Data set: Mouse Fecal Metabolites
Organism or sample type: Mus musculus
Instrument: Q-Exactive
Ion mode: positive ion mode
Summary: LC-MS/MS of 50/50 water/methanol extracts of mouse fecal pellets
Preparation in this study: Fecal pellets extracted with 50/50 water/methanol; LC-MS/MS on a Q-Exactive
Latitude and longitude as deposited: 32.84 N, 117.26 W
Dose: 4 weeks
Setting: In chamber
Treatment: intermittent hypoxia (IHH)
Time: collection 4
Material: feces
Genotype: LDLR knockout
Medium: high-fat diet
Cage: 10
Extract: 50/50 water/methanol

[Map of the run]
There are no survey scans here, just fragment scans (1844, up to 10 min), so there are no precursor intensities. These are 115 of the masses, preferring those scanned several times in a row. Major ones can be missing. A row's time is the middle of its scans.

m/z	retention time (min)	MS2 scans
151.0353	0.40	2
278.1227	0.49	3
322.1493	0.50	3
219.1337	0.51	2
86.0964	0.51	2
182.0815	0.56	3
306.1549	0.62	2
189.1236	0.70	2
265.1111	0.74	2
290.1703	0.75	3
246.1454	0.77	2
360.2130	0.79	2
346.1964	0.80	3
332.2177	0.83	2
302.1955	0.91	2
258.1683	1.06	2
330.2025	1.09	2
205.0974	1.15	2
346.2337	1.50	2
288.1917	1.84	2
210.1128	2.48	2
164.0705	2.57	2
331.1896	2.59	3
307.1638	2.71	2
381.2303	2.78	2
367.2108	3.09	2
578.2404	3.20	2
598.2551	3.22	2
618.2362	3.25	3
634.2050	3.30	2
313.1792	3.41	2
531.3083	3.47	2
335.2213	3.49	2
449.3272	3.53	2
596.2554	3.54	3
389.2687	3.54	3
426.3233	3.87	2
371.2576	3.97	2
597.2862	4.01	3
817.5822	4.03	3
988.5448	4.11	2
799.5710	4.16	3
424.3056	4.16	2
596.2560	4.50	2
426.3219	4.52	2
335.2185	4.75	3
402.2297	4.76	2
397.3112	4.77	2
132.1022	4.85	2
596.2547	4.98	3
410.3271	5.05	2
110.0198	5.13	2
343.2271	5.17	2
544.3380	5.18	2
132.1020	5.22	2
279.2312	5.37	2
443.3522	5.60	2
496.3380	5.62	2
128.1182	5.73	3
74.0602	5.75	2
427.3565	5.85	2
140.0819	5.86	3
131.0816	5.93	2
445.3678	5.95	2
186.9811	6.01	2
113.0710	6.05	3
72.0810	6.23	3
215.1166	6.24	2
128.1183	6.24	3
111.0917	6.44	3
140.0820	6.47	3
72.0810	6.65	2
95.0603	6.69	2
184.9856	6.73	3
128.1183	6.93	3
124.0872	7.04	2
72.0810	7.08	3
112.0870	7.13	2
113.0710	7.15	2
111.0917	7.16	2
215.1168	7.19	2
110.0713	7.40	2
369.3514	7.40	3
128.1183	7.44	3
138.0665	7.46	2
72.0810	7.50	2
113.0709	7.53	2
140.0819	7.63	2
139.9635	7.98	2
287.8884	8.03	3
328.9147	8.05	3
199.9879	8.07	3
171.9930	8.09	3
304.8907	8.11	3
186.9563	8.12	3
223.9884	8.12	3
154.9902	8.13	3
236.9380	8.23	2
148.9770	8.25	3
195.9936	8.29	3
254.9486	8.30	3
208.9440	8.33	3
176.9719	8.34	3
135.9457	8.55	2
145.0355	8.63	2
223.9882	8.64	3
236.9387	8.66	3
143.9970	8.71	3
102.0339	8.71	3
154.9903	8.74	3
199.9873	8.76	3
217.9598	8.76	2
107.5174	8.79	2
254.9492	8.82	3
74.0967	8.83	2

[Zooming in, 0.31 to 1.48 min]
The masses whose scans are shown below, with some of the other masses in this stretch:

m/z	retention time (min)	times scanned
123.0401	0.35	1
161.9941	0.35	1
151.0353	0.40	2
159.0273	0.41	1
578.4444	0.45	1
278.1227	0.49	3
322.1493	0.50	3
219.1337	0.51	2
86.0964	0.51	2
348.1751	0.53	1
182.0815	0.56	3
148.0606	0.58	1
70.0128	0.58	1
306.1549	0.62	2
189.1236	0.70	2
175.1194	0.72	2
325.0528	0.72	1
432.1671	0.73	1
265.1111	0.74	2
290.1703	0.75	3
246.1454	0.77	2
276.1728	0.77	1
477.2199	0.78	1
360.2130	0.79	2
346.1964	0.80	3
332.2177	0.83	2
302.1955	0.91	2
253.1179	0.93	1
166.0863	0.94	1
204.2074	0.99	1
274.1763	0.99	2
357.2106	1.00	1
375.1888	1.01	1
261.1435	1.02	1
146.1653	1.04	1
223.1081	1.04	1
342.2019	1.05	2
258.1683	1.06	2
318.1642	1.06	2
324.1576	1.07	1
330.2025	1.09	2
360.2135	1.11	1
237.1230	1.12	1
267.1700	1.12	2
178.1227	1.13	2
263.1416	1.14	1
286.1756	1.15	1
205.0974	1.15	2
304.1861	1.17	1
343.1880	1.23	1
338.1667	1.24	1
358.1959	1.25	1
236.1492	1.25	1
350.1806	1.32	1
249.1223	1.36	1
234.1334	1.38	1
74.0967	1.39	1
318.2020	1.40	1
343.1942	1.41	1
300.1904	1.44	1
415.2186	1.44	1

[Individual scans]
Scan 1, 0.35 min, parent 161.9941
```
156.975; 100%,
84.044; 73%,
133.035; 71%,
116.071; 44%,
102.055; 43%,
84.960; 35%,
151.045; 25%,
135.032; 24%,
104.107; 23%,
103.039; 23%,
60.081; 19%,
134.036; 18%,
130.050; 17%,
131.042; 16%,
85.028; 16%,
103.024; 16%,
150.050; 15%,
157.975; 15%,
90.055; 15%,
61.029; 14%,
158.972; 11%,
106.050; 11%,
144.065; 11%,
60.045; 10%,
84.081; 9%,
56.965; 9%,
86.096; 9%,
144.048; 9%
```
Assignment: Fragments with one fitting formula: 85.028 C4H5O2+, 61.029 C2H5O2+. Commonly read as 85.028 (the acylcarnitine marker), though other structures fit. Formula: undetermined. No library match.

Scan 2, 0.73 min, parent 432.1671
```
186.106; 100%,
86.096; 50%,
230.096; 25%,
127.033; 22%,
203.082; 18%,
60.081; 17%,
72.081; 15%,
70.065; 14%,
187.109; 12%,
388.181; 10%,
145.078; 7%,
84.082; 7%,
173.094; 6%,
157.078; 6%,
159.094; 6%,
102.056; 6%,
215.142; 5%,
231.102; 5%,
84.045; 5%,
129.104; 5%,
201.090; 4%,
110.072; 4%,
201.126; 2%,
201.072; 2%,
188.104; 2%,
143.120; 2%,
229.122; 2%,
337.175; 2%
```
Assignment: Fragments with one fitting formula: 86.096 C5H12N+, 84.082 C5H10N+, 84.045 C4H6NO+, 72.081 C4H10N+, 70.065 C4H8N+, 60.081 C3H10N+. Commonly read as 86.096 (leucine or isoleucine immonium), though other structures fit. Formula: undetermined. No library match.

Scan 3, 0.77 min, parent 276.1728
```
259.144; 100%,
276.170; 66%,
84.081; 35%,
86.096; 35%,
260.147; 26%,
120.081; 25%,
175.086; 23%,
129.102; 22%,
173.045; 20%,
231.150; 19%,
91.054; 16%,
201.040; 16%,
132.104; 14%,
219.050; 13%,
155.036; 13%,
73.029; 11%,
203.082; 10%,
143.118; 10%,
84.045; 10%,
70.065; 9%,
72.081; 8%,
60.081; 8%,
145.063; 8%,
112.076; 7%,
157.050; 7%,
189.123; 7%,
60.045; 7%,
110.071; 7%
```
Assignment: Best ion formula, uncertain: C15H22N3O2+. Confidence 0.79.
Annotated peaks:
  276.170 C15H22N3O2+ precursor
  259.144 C15H19N2O2+ (loss of NH3)
  231.150 C14H19N2O+ (loss of CH3NO)
  203.082 C11H11N2O2+ (loss of C4H11N)
  175.086 C10H11N2O+
  143.118 C7H15N2O+
  129.102 C6H13N2O+
  120.081 C8H10N+
  112.076 C6H10NO+
  110.071 C5H8N3+
  91.054 C7H7+
  86.096 C5H12N+
  84.081 C5H10N+
  84.045 C4H6NO+
  73.029 C3H5O2+
  72.081 C4H10N+
  70.065 C4H8N+
  60.081 C3H10N+
  60.045 C2H6NO+

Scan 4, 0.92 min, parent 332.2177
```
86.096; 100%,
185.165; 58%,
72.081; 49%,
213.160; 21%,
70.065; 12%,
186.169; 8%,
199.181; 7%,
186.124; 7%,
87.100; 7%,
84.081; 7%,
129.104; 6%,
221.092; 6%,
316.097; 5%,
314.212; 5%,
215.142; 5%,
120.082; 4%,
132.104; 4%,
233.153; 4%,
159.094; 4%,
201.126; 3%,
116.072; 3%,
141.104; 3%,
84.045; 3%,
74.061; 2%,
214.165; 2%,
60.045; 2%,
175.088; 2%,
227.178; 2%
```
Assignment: Ion C15H30N3O5+, likely [M+H]+ of C15H29N3O5; structure open. Confidence 0.98.
Annotated peaks:
  213.160 C11H21N2O2+
  199.181 C11H23N2O+
  186.124 C8H16N3O2+
  185.165 C10H21N2O+
  86.096 C5H12N+
  84.081 C5H10N+
  72.081 C4H10N+
  70.065 C4H8N+
Structure candidates for C15H29N3O5 [M+H]+, most likely first:
  Leu-Val-Thr, CC(C)CC(N)C(=O)NC(C(=O)NC(C(=O)O)C(C)O)C(C)C 0.09
  Ile-Val-Thr, CCC(C)C(N)C(=O)NC(C(=O)NC(C(=O)O)C(C)O)C(C)C 0.03
  none of these 0.88

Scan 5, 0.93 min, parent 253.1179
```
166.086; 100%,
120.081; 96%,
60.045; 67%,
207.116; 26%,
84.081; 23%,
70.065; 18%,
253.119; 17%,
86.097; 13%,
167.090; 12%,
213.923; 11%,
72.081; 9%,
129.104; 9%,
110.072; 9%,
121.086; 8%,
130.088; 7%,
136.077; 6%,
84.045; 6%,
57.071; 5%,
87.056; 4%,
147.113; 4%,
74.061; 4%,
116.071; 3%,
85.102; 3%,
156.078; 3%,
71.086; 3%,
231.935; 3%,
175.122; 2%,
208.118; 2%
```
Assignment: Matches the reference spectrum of Ser-phe. Formula C12H16N2O4, ion [M+H]+, structure NC(CO)C(=O)NC(Cc1ccccc1)C(=O)O. Isomers are not excluded.
Annotated peaks:
  253.119 C12H17N2O4+ precursor
  166.086 C9H12NO2+ from *NC(Cc1ccccc1)C(=O)O
  120.081 C8H10N+ phenylalanine immonium
  87.056 C3H7N2O+
  86.097 C5H12N+
  84.081 C5H10N+
  84.045 C4H6NO+
  74.061 C3H8NO+
  72.081 C4H10N+
  71.086 C5H11+
  70.065 C4H8N+
  60.045 C2H6NO+
  57.071 C4H9+

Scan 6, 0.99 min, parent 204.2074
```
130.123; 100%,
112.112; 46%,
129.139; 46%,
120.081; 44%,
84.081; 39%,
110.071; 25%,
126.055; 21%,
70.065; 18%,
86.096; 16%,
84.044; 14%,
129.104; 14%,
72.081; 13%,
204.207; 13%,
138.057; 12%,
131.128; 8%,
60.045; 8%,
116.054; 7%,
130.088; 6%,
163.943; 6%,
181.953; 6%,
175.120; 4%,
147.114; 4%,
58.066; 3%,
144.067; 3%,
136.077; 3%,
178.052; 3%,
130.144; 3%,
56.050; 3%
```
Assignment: Best ion formula, uncertain: C10H26N3O+. Confidence 0.54.
Annotated peaks:
  204.207 C10H26N3O+ precursor
  130.123 C7H16NO+ (loss of C3H10N2)
  129.139 C7H17N2+ (loss of C3H9NO)
  112.112 C7H14N+
  86.096 C5H12N+
  84.081 C5H10N+
  84.044 C4H6NO+
  72.081 C4H10N+
  70.065 C4H8N+
  60.045 C2H6NO+
Structure candidates for C10H25N3O [M+H]+, most likely first:
  4-[3-(3-aminopropylamino)propylamino]butan-1-ol, NCCCNCCCNCCCCO 0.34
  none of these 0.66

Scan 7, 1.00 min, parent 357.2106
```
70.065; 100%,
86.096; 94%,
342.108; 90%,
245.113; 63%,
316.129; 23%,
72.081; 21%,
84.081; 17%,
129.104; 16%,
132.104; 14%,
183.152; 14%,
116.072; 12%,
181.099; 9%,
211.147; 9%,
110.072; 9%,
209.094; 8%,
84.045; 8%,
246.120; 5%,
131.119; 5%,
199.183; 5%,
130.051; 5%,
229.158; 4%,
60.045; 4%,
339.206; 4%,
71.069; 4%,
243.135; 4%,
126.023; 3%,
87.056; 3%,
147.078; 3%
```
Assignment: Ion C16H29N4O5+, likely [M+H]+ of C16H28N4O5; structure open. Confidence 0.95.
Annotated peaks:
  245.113 C10H17N2O5+
  110.072 C5H8N3+
  86.096 C5H12N+
  84.081 C5H10N+
  84.045 C4H6NO+
  72.081 C4H10N+
  70.065 C4H8N+
  60.045 C2H6NO+

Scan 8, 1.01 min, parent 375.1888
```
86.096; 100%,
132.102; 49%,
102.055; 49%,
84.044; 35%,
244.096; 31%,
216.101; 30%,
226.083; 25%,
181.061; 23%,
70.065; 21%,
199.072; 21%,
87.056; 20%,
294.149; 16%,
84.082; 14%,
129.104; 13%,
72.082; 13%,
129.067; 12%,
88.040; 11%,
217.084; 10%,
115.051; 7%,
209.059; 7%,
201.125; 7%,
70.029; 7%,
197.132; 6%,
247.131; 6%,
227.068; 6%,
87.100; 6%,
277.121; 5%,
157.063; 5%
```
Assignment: Ion C15H27N4O7+, likely [M+H]+ of C15H26N4O7; structure open. Confidence 0.99.
Annotated peaks:
  244.096 C14H14NO3+
  226.083 C9H12N3O4+
  216.101 C13H14NO2+
  199.072 C8H11N2O4+
  181.061 C8H9N2O3+
  132.102 C6H14NO2+
  115.051 C4H7N2O2+
  102.055 C4H8NO2+
  88.040 C3H6NO2+
  87.056 C3H7N2O+
  86.096 C5H12N+
  84.082 C5H10N+
  84.044 C4H6NO+
  72.082 C4H10N+
  70.065 C4H8N+
  70.029 C3H4NO+
Structure candidates for C15H26N4O7 [M+H]+, most likely first:
  Asn-Glu-Ile, CCC(C)C(NC(=O)C(CCC(=O)O)NC(=O)C(N)CC(N)=O)C(=O)O 0.09
  Asn-Glu-Leu, CC(C)CC(NC(=O)C(CCC(=O)O)NC(=O)C(N)CC(N)=O)C(=O)O 0.06
  none of these 0.85

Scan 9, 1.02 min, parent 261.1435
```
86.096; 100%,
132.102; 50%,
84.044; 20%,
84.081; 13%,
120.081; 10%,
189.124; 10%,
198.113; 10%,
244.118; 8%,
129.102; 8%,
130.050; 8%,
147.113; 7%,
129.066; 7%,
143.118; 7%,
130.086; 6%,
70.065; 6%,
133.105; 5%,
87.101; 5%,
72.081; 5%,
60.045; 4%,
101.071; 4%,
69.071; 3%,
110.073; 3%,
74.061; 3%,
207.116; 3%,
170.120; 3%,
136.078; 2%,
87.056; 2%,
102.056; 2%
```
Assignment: C11H20N2O5, [M+H]+: gamma-Glutamylleucine or an isomer (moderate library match). CC(C)CC(N=C(O)CCC(N)C(=O)O)C(=O)O. Class: Organic acids and derivatives > Carboxylic acids and derivatives.
Annotated peaks:
  244.118 C11H18NO5+ (loss of NH3)
  198.113 C10H16NO3+ (loss of CH5NO2)
  132.102 C6H14NO2+
  130.050 C5H8NO3+
  102.056 C4H8NO2+
  86.096 C5H12N+
  84.044 C4H6NO+

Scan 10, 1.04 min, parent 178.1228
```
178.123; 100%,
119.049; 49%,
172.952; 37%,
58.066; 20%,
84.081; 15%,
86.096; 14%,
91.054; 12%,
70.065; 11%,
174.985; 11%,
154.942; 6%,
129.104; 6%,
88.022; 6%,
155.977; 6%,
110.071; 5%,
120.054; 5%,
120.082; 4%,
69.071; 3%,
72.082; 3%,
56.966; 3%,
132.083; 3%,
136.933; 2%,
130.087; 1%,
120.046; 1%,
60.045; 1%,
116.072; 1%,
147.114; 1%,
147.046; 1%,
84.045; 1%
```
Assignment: The ion is C11H16NO+. Confidence 0.99. Class: Benzene and substituted derivatives.
Annotated peaks:
  178.123 C11H16NO+ precursor
  119.049 C8H7O+ (loss of C3H9N)
  91.054 C7H7+ (loss of C4H9NO)
  86.096 C5H12N+ (loss of C6H4O)
  84.081 C5H10N+ (loss of C6H6O)
  72.082 C4H10N+
  70.065 C4H8N+
  69.071 C5H9+
  58.066 C3H8N+
Structure candidates for C11H16NO [M]+, most likely first:
  (2-formylphenyl)methyl-trimethylazanium, C[N+](C)(C)Cc1ccccc1C=O 0.28
  (3-formylphenyl)methyl-trimethylazanium, C[N+](C)(C)Cc1cccc(C=O)c1 0.22
  trimethyl(phenacyl)azanium, C[N+](C)(C)CC(=O)c1ccccc1 0.10
  none of these 0.40

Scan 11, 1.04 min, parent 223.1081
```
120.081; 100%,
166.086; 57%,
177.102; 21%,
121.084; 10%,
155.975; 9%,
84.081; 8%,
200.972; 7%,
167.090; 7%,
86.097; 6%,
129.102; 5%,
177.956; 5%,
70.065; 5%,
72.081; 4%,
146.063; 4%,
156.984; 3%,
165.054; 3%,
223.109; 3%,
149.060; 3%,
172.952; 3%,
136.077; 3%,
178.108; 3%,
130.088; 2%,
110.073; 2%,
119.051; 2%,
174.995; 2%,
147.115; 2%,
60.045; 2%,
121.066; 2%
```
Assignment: [M+H]+, C11H14N2O3, NCC(=O)NC(Cc1ccccc1)C(=O)O, Glycyl-L-phenylalanine [level 2] Isomers are not excluded.
Annotated peaks:
  223.109 C11H15N2O3+ precursor
  177.102 C10H13N2O+ (loss of CH2O2)
  166.086 C9H12NO2+ from *NC(Cc1ccccc1)C(=O)O
  165.054 C9H9O3+ (loss of C2H6N2)
  149.060 C9H9O2+ from *C(Cc1ccccc1)C(=O)O
  120.081 C8H10N+ phenylalanine immonium
  86.097 C5H12N+
  84.081 C5H10N+
  72.081 C4H10N+
  70.065 C4H8N+

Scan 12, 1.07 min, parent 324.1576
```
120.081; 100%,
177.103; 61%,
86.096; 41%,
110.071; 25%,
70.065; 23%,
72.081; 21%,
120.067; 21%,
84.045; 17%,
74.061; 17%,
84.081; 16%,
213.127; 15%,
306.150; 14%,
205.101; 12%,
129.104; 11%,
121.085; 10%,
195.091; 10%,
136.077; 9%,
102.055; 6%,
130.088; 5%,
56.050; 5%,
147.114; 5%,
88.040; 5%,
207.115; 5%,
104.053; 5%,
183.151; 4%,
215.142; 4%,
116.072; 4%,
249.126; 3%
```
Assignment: Ion C15H22N3O5+, likely [M+H]+ of C15H21N3O5; structure open. Confidence 0.96.
Annotated peaks:
  213.127 C13H15N3+•
  195.091 C13H11N2+
  177.103 C10H13N2O+
  136.077 C8H10NO+
  120.081 C8H10N+
  120.067 C7H8N2+•
  110.071 C5H8N3+
  102.055 C4H8NO2+
  88.040 C3H6NO2+
  86.096 C5H12N+
  84.081 C5H10N+
  84.045 C4H6NO+
  74.061 C3H8NO+
  72.081 C4H10N+
  70.065 C4H8N+
  56.050 C3H6N+
Structure candidates for C15H21N3O5 [M+H]+, most likely first:
  Gly-Phe-Thr, CC(O)C(NC(=O)C(Cc1ccccc1)NC(=O)CN)C(=O)O 0.30
  none of these 0.70

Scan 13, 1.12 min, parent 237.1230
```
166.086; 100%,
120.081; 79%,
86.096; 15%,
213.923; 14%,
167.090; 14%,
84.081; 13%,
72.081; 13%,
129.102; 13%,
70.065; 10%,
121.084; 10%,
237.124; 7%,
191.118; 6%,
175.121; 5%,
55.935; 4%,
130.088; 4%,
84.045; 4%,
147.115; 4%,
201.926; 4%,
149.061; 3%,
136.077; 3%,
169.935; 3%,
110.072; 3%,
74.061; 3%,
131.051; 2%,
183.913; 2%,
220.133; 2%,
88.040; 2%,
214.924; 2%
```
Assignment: Ion C12H17N2O3+, likely [M+H]+ of C12H16N2O3; structure open. Confidence 0.99.
Annotated peaks:
  237.124 C12H17N2O3+ precursor
  191.118 C11H15N2O+ (loss of CH2O2)
  166.086 C9H12NO2+ (loss of C3H5NO)
  129.102 C6H13N2O+
  120.081 C8H10N+
  86.096 C5H12N+
  84.081 C5H10N+
  72.081 C4H10N+
  70.065 C4H8N+
Structure candidates for C12H16N2O3 [M+H]+, most likely first:
  Ala-phe, CC(N)C(=O)NC(Cc1ccccc1)C(=O)O 0.26
  beta-Ala-Phe, NCCC(=O)NC(Cc1ccccc1)C(=O)O 0.05
  2-[[2-(methylamino)acetyl]amino]-3-phenylpropanoic acid, CNCC(=O)NC(Cc1ccccc1)C(=O)O (in silico) 0.03
  none of these 0.66

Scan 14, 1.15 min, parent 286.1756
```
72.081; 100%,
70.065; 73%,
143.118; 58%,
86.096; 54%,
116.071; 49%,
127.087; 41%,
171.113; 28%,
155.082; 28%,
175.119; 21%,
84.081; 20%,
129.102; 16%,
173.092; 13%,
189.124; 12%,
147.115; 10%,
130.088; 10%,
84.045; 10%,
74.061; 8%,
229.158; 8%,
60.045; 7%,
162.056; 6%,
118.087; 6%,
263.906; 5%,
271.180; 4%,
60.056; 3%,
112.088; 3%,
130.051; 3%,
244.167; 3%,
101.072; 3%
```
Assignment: Ion C13H24N3O4+, likely [M+H]+ of C13H23N3O4; structure open. Confidence 0.98. Class: Carboxylic acids and derivatives.
Annotated peaks:
  189.124 C8H17N2O3+ (loss of C5H7NO)
  173.092 C7H13N2O3+
  171.113 C8H15N2O2+
  155.082 C7H11N2O2+
  143.118 C7H15N2O+
  129.102 C6H13N2O+
  127.087 C6H11N2O+
  118.087 C5H12NO2+
  116.071 C5H10NO2+
  86.096 C5H12N+
  84.081 C5H10N+
  84.045 C4H6NO+
  74.061 C3H8NO+
  72.081 C4H10N+
  70.065 C4H8N+
  60.045 C2H6NO+

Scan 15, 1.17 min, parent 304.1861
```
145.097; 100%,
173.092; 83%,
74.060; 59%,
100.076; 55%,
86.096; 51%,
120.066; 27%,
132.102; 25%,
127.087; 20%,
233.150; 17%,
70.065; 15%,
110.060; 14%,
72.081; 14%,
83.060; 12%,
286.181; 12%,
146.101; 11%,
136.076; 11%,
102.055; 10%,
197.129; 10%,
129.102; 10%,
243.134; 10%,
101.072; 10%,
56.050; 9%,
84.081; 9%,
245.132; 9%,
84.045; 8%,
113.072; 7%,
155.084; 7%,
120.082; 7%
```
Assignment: Ion C13H26N3O5+, likely [M+H]+ of C13H25N3O5; structure open. Confidence 0.97. Class: Polypeptides.
Annotated peaks:
  243.134 C11H19N2O4+ (loss of C2H7NO)
  233.150 C10H21N2O4+ (loss of C3H5NO)
  197.129 C10H17N2O2+
  173.092 C7H13N2O3+
  145.097 C6H13N2O2+
  136.076 C8H10NO+
  132.102 C6H14NO2+
  129.102 C6H13N2O+
  127.087 C6H11N2O+
  120.066 C4H10NO3+
  110.060 C6H8NO+
  102.055 C4H8NO2+
  100.076 C5H10NO+
  86.096 C5H12N+
  84.081 C5H10N+
  84.045 C4H6NO+
  83.060 C4H7N2+
  74.060 C3H8NO+
  72.081 C4H10N+
  70.065 C4H8N+
  56.050 C3H6N+
Structure candidates for C13H25N3O5 [M+H]+, most likely first:
  Ala-Thr-Leu, CC(C)CC(NC(=O)C(NC(=O)C(C)N)C(C)O)C(=O)O 0.10
  Thr-Ala-Leu, CC(C)CC(NC(=O)C(C)NC(=O)C(N)C(C)O)C(=O)O 0.06
  Ala-Thr-Ile, CCC(C)C(NC(=O)C(NC(=O)C(C)N)C(C)O)C(=O)O 0.04
  none of these 0.80

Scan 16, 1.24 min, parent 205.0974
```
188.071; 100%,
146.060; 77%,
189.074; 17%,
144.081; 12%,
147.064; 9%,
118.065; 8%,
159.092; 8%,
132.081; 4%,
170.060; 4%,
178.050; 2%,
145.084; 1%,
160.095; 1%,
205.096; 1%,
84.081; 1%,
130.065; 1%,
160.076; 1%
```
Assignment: Putatively Tryptophan (C11H12N2O2, [M+H]+): NC(Cc1c[nH]c2ccccc12)C(=O)O The isomer O=C(O)CNCc1c[nH]c2ccccc12 fits about as well.
Annotated peaks:
  205.096 C11H13N2O2+ precursor
  188.071 C11H10NO2+ (loss of NH3)
  170.060 C11H8NO+ (loss of H2O + NH3)
  160.076 C10H10NO+ (loss of CH3NO)
  159.092 C10H11N2+ (loss of CH2O2)
  146.060 C9H8NO+ (loss of C2H5NO)
  144.081 C10H10N+ (loss of CH3NO2)
  132.081 C9H10N+ (loss of C2H3NO2)
  130.065 C9H8N+ (loss of C2H5NO2)
  118.065 C8H8N+ (loss of C3H5NO2)

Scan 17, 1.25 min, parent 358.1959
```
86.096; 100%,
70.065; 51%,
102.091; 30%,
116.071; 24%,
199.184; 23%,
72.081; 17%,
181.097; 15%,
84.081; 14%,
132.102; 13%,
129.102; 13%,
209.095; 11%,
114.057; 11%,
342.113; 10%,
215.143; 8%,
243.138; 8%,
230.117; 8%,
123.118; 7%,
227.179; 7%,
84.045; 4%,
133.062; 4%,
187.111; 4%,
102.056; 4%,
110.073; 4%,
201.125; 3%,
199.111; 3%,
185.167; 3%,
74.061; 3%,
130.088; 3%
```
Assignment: Ion C16H28N3O6+, likely [M+H]+ of C16H27N3O6; structure open. Confidence 0.96.
Annotated peaks:
  230.117 C14H16NO2+
  215.143 C15H19O+
  181.097 C9H13N2O2+
  132.102 C6H14NO2+
  129.102 C6H13N2O+
  116.071 C5H10NO2+
  102.091 C5H12NO+
  86.096 C5H12N+
  84.081 C5H10N+
  84.045 C4H6NO+
  72.081 C4H10N+
  70.065 C4H8N+
Structure candidates for C16H27N3O6 [M+H]+, most likely first:
  Pro-Glu-Ile, CCC(C)C(NC(=O)C(CCC(=O)O)NC(=O)C1CCCN1)C(=O)O 0.12
  Glu-Ile-Pro, CCC(C)C(NC(=O)C(N)CCC(=O)O)C(=O)N1CCCC1C(=O)O 0.03
  none of these 0.85

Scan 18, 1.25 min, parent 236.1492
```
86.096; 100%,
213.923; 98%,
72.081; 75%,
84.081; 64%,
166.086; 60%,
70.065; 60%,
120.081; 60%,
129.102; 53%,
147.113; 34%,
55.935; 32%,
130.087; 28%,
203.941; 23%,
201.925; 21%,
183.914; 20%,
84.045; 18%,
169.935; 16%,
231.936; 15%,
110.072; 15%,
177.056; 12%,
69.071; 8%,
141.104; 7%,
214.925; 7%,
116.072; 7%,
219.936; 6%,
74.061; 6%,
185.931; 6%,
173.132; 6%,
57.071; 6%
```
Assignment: The ion is C10H22NO5+. This ion alone may not settle the call. Confidence 0.94.
Annotated peaks:
  166.086 C9H12NO2+
  130.087 C6H12NO2+
  120.081 C8H10N+
  116.072 C5H10NO2+
  86.096 C5H12N+
  84.081 C5H10N+
  84.045 C4H6NO+
  74.061 C3H8NO+
  72.081 C4H10N+
  70.065 C4H8N+
  69.071 C5H9+
  57.071 C4H9+

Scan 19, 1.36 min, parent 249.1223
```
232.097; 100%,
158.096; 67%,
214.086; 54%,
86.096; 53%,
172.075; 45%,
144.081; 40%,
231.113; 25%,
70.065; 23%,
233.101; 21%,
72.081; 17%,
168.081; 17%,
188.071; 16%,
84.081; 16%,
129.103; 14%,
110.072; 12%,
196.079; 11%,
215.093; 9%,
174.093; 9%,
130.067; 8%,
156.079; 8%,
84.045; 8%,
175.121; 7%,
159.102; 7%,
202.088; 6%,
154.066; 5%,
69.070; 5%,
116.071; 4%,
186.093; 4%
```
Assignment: The ion is C13H17N2O3+. Confidence 0.94.
Annotated peaks:
  232.097 C13H14NO3+ (loss of NH3)
  231.113 C13H15N2O2+ (loss of H2O)
  214.086 C13H12NO2+ (loss of H2O + NH3)
  188.071 C11H10NO2+ (loss of C2H7NO)
  172.075 C11H10NO+ (loss of C2H7NO2)
  168.081 C12H10N+
  158.096 C11H12N+ (loss of C2H5NO3)
  154.066 C11H8N+
  144.081 C10H10N+
  129.103 C6H13N2O+
  116.071 C5H10NO2+
  86.096 C5H12N+
  84.081 C5H10N+
  84.045 C4H6NO+
  72.081 C4H10N+
  70.065 C4H8N+
  69.070 C5H9+
Structure candidates for C13H16N2O3 [M+H]+, most likely first:
  2-amino-3-[2-(2-hydroxyethyl)-1H-indol-3-yl]propanoic acid, NC(Cc1c(CCO)[nH]c2ccccc12)C(=O)O 0.20
  none of these 0.80

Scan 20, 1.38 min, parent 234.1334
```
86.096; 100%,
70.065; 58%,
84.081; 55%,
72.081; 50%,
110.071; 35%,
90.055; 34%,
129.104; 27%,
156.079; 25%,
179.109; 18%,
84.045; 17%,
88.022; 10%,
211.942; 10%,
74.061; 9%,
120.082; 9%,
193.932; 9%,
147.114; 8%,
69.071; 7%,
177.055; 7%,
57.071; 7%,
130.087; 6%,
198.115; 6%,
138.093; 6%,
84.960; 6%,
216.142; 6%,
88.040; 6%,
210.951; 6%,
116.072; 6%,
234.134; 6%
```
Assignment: Ion C10H20NO5+, likely [M+H]+ of C10H19NO5; structure open. Confidence 0.94. Class: Carboxylic acids and derivatives.
Annotated peaks:
  234.134 C10H20NO5+ precursor
  130.087 C6H12NO2+
  116.072 C5H10NO2+
  90.055 C3H8NO2+
  88.040 C3H6NO2+
  86.096 C5H12N+
  84.081 C5H10N+
  84.045 C4H6NO+
  74.061 C3H8NO+
  72.081 C4H10N+
  70.065 C4H8N+
  69.071 C5H9+
  57.071 C4H9+

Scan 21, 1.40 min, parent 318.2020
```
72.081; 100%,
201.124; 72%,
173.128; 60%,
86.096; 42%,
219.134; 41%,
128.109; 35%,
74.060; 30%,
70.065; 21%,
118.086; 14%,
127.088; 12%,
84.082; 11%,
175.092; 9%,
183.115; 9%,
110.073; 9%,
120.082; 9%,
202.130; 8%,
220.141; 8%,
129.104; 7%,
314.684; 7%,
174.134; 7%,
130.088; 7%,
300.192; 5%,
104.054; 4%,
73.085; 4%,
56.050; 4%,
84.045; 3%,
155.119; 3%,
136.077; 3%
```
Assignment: Ion C14H28N3O5+, likely [M+H]+ of C14H27N3O5; structure open. Confidence 0.99.
Annotated peaks:
  300.192 C14H26N3O4+ (loss of H2O)
  219.134 C9H19N2O4+ (loss of C5H9NO)
  201.124 C9H17N2O3+
  173.128 C8H17N2O2+
  118.086 C5H12NO2+
  86.096 C5H12N+
  84.082 C5H10N+
  74.060 C3H8NO+
  72.081 C4H10N+
  70.065 C4H8N+
Structure candidates for C14H27N3O5 [M+H]+, most likely first:
  Val-Thr-Val, CC(C)C(N)C(=O)NC(C(=O)NC(C(=O)O)C(C)C)C(C)O 0.49
  none of these 0.51

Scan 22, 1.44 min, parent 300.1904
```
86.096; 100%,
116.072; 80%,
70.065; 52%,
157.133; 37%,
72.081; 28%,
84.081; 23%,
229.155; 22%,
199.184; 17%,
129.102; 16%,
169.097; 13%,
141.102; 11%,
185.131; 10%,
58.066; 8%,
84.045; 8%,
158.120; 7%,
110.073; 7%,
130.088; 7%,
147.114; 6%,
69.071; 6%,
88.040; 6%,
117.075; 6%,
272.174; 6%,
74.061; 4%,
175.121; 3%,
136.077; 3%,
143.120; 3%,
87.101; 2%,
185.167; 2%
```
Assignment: Elutes with scan 21, and together they fit one molecule, C14H27N3O5, as [M+H]+ there and [M+H-H2O]+ here. So this ion is probably C14H26N3O4+.
Annotated peaks:
  229.155 C11H21N2O3+ (loss of C3H5NO)
  169.097 C8H13N2O2+
  157.133 C8H17N2O+
  141.102 C7H13N2O+
  129.102 C6H13N2O+
  88.040 C3H6NO2+
  86.096 C5H12N+
  84.081 C5H10N+
  84.045 C4H6NO+
  72.081 C4H10N+
  70.065 C4H8N+
  69.071 C5H9+
  58.066 C3H8N+
Structure candidates for C14H25N3O4 [M+H]+, most likely first:
  Ala-Ile-Pro, CCC(C)C(NC(=O)C(C)N)C(=O)N1CCCC1C(=O)O 0.50
  Ala-Leu-Pro, CC(C)CC(NC(=O)C(C)N)C(=O)N1CCCC1C(=O)O 0.04
  Leu-Ala-Pro, CC(C)CC(N)C(=O)NC(C)C(=O)N1CCCC1C(=O)O 0.03
  none of these 0.43

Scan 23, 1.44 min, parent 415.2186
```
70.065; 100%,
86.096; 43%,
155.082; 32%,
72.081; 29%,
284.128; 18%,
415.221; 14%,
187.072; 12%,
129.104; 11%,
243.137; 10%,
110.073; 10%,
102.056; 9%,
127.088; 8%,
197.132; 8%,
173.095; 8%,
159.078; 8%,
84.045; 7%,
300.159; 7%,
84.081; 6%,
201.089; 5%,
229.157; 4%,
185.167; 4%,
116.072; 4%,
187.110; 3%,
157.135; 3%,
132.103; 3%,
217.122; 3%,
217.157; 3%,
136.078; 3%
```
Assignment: Ion C18H31N4O7+, likely [M+H]+ of C18H30N4O7; structure open. Confidence 0.99.
Annotated peaks:
  415.221 C18H31N4O7+ precursor
  284.128 C17H18NO3+
  243.137 C16H19O2+
  197.132 C15H17+
  187.072 C7H11N2O4+
  155.082 C7H11N2O2+
  86.096 C5H12N+
  84.081 C5H10N+
  84.045 C4H6NO+
  72.081 C4H10N+
  70.065 C4H8N+
Structure candidates for C18H30N4O7 [M+H]+, most likely first:
  CCC(C)C(NC(=O)C(CCC(=O)O)NC(=O)CNC(=O)C1CCCN1)C(=O)O (in silico) 0.10
  CC(C)CC(NC(=O)C(CCC(=O)O)NC(=O)CNC(=O)C1CCCN1)C(=O)O (in silico) 0.09
  none of these 0.81

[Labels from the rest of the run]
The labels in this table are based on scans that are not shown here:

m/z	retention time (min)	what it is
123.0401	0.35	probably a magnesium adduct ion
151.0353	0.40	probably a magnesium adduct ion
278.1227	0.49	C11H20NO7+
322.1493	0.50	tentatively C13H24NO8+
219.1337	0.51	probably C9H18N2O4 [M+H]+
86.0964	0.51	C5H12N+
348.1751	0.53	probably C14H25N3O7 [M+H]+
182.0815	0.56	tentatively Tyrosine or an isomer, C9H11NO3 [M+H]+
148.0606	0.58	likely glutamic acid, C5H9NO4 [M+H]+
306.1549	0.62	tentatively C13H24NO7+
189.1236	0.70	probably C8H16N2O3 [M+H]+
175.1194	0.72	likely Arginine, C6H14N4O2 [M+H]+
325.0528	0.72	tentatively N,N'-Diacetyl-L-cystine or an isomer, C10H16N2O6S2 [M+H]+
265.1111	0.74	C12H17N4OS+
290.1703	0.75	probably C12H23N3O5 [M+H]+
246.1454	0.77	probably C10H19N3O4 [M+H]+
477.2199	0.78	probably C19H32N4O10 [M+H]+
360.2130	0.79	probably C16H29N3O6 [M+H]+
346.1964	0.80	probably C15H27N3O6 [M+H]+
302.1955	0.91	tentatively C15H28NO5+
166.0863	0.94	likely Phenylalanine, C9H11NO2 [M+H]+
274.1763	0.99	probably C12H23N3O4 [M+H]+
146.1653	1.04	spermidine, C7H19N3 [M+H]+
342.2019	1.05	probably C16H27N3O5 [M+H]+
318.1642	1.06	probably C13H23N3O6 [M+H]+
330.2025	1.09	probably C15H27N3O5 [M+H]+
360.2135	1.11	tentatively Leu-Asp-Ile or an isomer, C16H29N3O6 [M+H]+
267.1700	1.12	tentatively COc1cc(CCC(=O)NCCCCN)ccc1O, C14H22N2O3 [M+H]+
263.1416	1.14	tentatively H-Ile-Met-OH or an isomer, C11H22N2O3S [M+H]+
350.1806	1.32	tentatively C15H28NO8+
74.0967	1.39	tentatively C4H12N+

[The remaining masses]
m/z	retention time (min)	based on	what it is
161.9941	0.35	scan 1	unlabelled
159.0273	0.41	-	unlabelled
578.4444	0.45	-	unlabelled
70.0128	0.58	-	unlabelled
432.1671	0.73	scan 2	unlabelled
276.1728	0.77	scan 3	tentatively C15H22N3O2+
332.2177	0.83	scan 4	probably C15H29N3O5 [M+H]+
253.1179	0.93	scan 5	putatively Ser-phe, C12H16N2O4 [M+H]+
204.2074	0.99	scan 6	tentatively C10H26N3O+
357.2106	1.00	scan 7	probably C16H28N4O5 [M+H]+
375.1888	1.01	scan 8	probably C15H26N4O7 [M+H]+
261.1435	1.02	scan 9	tentatively gamma-Glutamylleucine or an isomer, C11H20N2O5 [M+H]+
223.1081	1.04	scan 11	putatively Glycyl-L-phenylalanine, C11H14N2O3 [M+H]+
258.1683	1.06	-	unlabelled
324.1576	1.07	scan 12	probably C15H21N3O5 [M+H]+
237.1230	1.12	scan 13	probably C12H16N2O3 [M+H]+
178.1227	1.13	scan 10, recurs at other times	C11H16NO+ (perhaps background, or a peak's tail)
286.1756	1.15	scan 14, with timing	probably [M+H-H2O]+ of the molecule that gives 304.1861 (C13H25N3O5)
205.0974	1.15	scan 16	putatively Tryptophan or an isomer, C11H12N2O2 [M+H]+
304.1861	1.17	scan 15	probably C13H25N3O5 [M+H]+
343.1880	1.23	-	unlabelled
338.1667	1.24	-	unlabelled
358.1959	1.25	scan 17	probably C16H27N3O6 [M+H]+
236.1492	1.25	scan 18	probably C10H22NO5+
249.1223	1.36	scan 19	C13H17N2O3+
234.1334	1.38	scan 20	probably C10H19NO5 [M+H]+
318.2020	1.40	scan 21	probably C14H27N3O5 [M+H]+
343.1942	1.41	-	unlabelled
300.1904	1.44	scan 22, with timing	probably [M+H-H2O]+ of the molecule that gives 318.2020 (C14H27N3O5)
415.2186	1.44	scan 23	probably C18H30N4O7 [M+H]+

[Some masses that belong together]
- At 1.17 min, 2 masses probably come from one molecule, C13H25N3O5: 304.1861 [M+H]+ and 286.1756 [M+H-H2O]+.
- At 1.40 min, 2 masses probably come from one molecule, C14H27N3O5: 318.2020 [M+H]+ and 300.1904 [M+H-H2O]+.